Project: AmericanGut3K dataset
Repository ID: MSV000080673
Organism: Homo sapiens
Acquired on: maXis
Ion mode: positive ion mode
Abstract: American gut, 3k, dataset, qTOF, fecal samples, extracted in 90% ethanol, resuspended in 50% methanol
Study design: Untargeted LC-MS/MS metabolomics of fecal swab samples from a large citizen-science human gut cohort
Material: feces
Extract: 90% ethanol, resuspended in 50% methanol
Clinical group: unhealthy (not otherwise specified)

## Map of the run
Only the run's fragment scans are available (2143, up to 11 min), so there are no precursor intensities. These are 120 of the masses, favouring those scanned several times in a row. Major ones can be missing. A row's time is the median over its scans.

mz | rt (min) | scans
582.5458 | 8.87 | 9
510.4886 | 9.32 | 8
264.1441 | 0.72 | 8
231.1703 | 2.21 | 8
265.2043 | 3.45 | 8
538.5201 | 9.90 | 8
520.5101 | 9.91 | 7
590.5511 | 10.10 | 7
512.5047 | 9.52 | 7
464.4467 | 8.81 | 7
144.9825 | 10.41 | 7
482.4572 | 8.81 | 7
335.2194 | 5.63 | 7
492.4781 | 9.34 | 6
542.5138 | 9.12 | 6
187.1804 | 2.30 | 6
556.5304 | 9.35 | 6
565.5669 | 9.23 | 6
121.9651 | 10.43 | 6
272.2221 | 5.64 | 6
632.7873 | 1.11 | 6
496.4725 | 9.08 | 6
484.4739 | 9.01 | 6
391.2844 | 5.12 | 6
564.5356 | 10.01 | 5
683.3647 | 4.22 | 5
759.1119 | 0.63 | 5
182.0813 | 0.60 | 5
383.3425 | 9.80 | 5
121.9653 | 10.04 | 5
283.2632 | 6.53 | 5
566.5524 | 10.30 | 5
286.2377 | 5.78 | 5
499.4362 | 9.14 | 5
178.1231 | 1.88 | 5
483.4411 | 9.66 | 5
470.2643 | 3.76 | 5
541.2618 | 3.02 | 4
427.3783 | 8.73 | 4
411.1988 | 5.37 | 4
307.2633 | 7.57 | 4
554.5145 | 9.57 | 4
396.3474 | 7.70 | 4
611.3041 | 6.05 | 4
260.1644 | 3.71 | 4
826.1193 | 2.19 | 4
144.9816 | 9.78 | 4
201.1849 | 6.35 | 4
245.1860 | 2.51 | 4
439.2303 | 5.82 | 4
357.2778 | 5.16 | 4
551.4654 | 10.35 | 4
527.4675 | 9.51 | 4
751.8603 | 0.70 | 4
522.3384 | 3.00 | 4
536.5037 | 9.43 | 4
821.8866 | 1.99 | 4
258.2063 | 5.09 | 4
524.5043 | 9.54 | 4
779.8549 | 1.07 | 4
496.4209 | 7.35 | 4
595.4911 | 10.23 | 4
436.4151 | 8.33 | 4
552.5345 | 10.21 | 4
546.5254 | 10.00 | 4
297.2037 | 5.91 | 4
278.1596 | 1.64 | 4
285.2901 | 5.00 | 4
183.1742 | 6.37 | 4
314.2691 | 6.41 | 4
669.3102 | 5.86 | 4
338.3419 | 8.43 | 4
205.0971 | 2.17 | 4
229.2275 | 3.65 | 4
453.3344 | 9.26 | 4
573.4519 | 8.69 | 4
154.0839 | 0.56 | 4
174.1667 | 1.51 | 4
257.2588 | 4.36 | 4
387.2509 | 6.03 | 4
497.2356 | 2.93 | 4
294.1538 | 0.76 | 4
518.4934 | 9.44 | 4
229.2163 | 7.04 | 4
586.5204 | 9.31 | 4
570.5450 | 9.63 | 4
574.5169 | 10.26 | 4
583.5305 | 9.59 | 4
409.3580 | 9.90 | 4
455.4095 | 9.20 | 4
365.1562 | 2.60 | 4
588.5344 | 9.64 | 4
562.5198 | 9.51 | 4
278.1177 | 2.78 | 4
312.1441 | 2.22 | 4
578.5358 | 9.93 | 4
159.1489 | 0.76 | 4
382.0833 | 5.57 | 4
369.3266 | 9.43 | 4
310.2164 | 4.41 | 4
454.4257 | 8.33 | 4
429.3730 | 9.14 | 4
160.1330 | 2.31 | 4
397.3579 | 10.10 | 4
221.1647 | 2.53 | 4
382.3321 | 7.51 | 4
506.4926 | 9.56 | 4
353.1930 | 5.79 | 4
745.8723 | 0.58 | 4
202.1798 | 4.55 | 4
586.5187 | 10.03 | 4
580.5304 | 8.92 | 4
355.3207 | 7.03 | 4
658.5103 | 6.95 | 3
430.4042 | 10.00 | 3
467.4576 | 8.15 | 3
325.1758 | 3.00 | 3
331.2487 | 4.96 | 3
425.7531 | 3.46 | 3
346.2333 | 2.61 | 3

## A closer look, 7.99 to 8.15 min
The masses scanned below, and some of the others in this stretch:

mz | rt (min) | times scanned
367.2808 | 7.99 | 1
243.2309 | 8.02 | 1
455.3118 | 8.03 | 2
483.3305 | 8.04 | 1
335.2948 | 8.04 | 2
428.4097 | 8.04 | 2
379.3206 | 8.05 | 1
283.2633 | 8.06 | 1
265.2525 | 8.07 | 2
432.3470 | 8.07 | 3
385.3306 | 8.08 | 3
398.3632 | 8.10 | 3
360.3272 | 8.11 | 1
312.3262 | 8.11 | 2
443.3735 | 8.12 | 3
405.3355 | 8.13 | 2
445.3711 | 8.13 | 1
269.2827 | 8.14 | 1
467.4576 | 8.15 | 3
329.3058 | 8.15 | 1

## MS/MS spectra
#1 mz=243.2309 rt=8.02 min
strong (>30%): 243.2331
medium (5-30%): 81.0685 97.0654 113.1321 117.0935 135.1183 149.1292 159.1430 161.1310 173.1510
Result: Best ion formula, uncertain: C15H31O2+. A better scan would help confirm this.

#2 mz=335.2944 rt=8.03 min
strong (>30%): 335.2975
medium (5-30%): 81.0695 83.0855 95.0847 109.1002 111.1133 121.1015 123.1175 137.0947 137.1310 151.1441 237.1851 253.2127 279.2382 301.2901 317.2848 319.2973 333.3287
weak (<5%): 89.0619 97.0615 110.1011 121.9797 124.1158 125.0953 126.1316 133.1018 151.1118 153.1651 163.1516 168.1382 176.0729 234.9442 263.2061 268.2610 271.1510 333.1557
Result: Small ions: 151.1118 C10H15O+, 125.0953 C8H13O+, 83.0855 C6H11+, 81.0695 C6H9+. No confident formula. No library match.

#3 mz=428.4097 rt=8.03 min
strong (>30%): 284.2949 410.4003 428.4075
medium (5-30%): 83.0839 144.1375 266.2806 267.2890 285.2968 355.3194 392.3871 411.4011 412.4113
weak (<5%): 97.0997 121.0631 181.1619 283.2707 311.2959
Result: The ion is C26H54NO3+.

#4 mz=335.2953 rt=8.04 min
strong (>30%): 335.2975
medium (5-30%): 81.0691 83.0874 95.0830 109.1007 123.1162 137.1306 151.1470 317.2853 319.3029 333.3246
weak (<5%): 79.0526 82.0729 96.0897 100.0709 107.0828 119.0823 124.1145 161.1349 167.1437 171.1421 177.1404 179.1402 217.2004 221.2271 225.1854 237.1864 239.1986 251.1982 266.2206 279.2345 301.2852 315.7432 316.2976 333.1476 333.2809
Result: Small ions: 123.1162 C9H15+, 109.1007 C8H13+, 81.0691 C6H9+. No confident formula. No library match.

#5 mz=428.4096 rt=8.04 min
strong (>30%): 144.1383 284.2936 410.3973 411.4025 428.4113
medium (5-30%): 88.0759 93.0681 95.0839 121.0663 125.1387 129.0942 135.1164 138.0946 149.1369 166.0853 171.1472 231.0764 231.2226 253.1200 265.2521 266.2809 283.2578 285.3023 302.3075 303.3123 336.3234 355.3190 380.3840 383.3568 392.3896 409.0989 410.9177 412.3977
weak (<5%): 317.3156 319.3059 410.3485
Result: Neutral losses: H2O to 410.3973. Tentative formulas, best first: C26H54NO3+, score 0.94. Top candidate: [M+H]+ of C26H53NO3. If C26H54NO3+: assigned ions: 410.3973 C26H52NO2+, 355.3190 C22H43O3+, 284.2936 C18H38NO+, 144.1383 C8H18NO+, 135.1164 C10H15+, 88.0759 C4H10NO+. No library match.

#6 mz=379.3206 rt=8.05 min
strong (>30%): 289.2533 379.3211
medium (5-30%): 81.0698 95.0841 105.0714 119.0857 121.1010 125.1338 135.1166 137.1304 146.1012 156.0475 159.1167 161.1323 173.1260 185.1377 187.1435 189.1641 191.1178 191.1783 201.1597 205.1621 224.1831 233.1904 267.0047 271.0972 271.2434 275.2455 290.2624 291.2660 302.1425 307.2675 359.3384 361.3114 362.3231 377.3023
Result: The ion is C24H43O3+.

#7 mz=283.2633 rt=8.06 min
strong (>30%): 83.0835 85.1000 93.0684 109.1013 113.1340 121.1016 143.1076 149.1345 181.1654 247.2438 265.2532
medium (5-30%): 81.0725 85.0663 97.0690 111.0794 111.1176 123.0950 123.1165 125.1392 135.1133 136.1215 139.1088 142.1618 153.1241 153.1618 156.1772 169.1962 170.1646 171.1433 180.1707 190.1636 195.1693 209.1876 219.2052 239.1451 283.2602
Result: Neutral losses: H2O to 265.2532. Small ions: 123.1165 C9H15+, 109.1013 C8H13+. No confident formula. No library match.

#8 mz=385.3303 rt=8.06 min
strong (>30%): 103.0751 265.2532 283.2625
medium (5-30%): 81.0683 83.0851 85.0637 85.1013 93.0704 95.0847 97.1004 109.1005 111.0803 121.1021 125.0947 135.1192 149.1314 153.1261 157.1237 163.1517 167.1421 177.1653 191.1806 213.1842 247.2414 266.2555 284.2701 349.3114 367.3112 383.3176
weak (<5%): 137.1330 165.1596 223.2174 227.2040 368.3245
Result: Small ions: 111.0803 C7H11O+, 109.1005 C8H13+, 103.0751 C5H11O2+, 97.1004 C7H13+, 85.1013 C6H13+, 83.0851 C6H11+. No confident formula. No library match.

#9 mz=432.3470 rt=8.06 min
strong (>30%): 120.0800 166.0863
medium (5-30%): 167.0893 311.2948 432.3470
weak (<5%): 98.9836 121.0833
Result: Level 2: C27H45NO3 | [M+H]+ | C(=O)(CCCCCCCCCCCCCCCCC)NC(Cc1ccccc1)C(=O)O Chain isomers are possible.
Peak formulas, by exact mass:
120.0800: C8H10N+
166.0863: C9H12NO2+
432.3470: precursor

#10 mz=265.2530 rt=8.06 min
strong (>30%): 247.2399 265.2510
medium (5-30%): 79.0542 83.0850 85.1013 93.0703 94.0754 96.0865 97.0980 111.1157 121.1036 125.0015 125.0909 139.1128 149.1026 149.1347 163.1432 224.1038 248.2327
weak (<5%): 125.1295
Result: The ion is C18H33O+. May be an in-source fragment.

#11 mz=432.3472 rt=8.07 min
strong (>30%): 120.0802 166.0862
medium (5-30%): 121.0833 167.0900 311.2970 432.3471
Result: C27H45NO3, [M+H]+, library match (level 2). SMILES CCCCCCCCCCCCCCCCCC(=O)NC(Cc1ccccc1)C(=O)O Chain, branch and double-bond positions are not determined.
Peak formulas, by exact mass:
120.0802: C8H10N+
166.0862: C9H12NO2+
432.3471: precursor

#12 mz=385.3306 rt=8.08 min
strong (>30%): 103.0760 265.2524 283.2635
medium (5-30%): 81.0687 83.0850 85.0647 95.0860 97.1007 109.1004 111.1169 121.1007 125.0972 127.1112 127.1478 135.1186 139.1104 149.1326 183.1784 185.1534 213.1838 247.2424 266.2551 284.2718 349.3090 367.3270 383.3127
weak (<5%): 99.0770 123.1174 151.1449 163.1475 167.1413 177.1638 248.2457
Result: C23H45O4+; most likely C23H44O4 as [M+H]+. No structure assigned. Estimated probability 0.95. Likely class: Fatty Acyls.
Peak formulas, by exact mass:
81.0687: C6H9+
83.0850: C6H11+
85.0647: C5H9O+
95.0860: C7H11+
97.1007: C7H13+
103.0760: C5H11O2+
109.1004: C8H13+
111.1169: C8H15+
121.1007: C9H13+
123.1174: C9H15+
127.1112: C8H15O+
127.1478: C9H19+
139.1104: C9H15O+
149.1326: C11H17+
163.1475: C12H19+
177.1638: C13H21+
185.1534: C11H21O2+
213.1838: C13H25O2+
265.2524: C18H33O+
349.3090: C23H41O2+ (loss of 2 H2O)
Candidates for C23H44O4 [M+H]+, with the chance of each:
9-pentanoyloxyoctadecanoic acid, CCCCCCCCCC(CCCCCCCC(=O)O)OC(=O)CCCC, p=0.20
12-pentanoyloxyoctadecanoic acid, CCCCCCC(CCCCCCCCCCC(=O)O)OC(=O)CCCC, p=0.08
12-(3-methylbutanoyloxy)octadecanoic acid, CCCCCCC(CCCCCCCCCCC(=O)O)OC(=O)CC(C)C, p=0.05
12-(oxan-2-yloxy)octadecanoic acid, CCCCCCC(CCCCCCCCCCC(=O)O)OC1CCCCO1, p=0.04
something else, p=0.63

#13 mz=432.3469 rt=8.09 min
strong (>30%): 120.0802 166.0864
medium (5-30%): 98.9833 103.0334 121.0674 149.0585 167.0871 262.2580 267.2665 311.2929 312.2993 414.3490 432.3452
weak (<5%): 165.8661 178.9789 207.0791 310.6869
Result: The ion is C27H46NO3+. A better scan would help confirm this. Estimated probability 0.97.
Peak formulas, by exact mass:
120.0802: C8H10N+
149.0585: C9H9O2+
166.0864: C9H12NO2+
311.2929: C20H39O2+
432.3452: precursor

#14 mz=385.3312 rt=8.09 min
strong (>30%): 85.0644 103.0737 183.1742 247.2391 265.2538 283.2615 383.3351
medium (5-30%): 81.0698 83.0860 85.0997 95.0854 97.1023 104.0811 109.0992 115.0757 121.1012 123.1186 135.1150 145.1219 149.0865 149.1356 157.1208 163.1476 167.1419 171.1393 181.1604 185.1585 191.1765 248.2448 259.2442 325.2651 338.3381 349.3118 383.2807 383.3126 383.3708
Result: Best ion formula, uncertain: C23H45O4+. This spectrum alone may not be enough to confirm it.

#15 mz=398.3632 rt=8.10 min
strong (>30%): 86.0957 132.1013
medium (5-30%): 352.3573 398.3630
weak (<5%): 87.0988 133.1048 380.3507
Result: [M+H]+ of C24H47NO3; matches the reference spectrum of CCCCCCCCCCCCCCCCCC(=O)NC(CC(C)C)C(=O)O. Chain isomers are possible.
Peak formulas, by exact mass:
86.0957: C5H12N+
132.1013: C6H14NO2+
398.3630: precursor

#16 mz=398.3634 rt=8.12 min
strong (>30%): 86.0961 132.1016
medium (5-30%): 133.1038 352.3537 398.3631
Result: [M+H]+ of C24H47NO3; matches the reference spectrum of C(CCCCCCCCCCCCCC)CCC(=O)NC(CC(C)C)C(=O)O. The spectrum does not place double bonds or branches.
Peak formulas, by exact mass:
86.0961: C5H12N+
132.1016: C6H14NO2+
398.3631: precursor

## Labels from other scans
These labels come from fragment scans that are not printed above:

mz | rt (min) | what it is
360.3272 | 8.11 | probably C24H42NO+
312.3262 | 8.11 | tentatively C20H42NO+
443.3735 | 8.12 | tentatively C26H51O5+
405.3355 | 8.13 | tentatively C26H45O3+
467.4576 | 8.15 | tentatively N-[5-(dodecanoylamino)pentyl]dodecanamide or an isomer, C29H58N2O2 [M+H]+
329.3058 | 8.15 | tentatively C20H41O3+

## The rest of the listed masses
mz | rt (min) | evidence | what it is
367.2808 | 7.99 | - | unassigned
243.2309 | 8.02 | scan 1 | tentatively C15H31O2+
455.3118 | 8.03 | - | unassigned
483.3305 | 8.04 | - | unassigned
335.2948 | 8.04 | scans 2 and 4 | unassigned
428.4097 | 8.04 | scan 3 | probably C26H54NO3+
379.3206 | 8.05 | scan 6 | probably C24H43O3+
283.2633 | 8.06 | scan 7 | unassigned
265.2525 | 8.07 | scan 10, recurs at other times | probably C18H33O+ (perhaps background, or a peak's tail)
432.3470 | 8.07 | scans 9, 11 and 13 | putatively CCCCCCCCCCCCCCCCCC(=O)NC(Cc1ccccc1)C(=O)O or an isomer, C27H45NO3 [M+H]+
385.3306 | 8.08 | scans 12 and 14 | probably C23H44O4 [M+H]+
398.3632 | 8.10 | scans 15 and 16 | putatively CCCCCCCCCCCCCCCCCC(=O)NC(CC(C)C)C(=O)O or an isomer, C24H47NO3 [M+H]+
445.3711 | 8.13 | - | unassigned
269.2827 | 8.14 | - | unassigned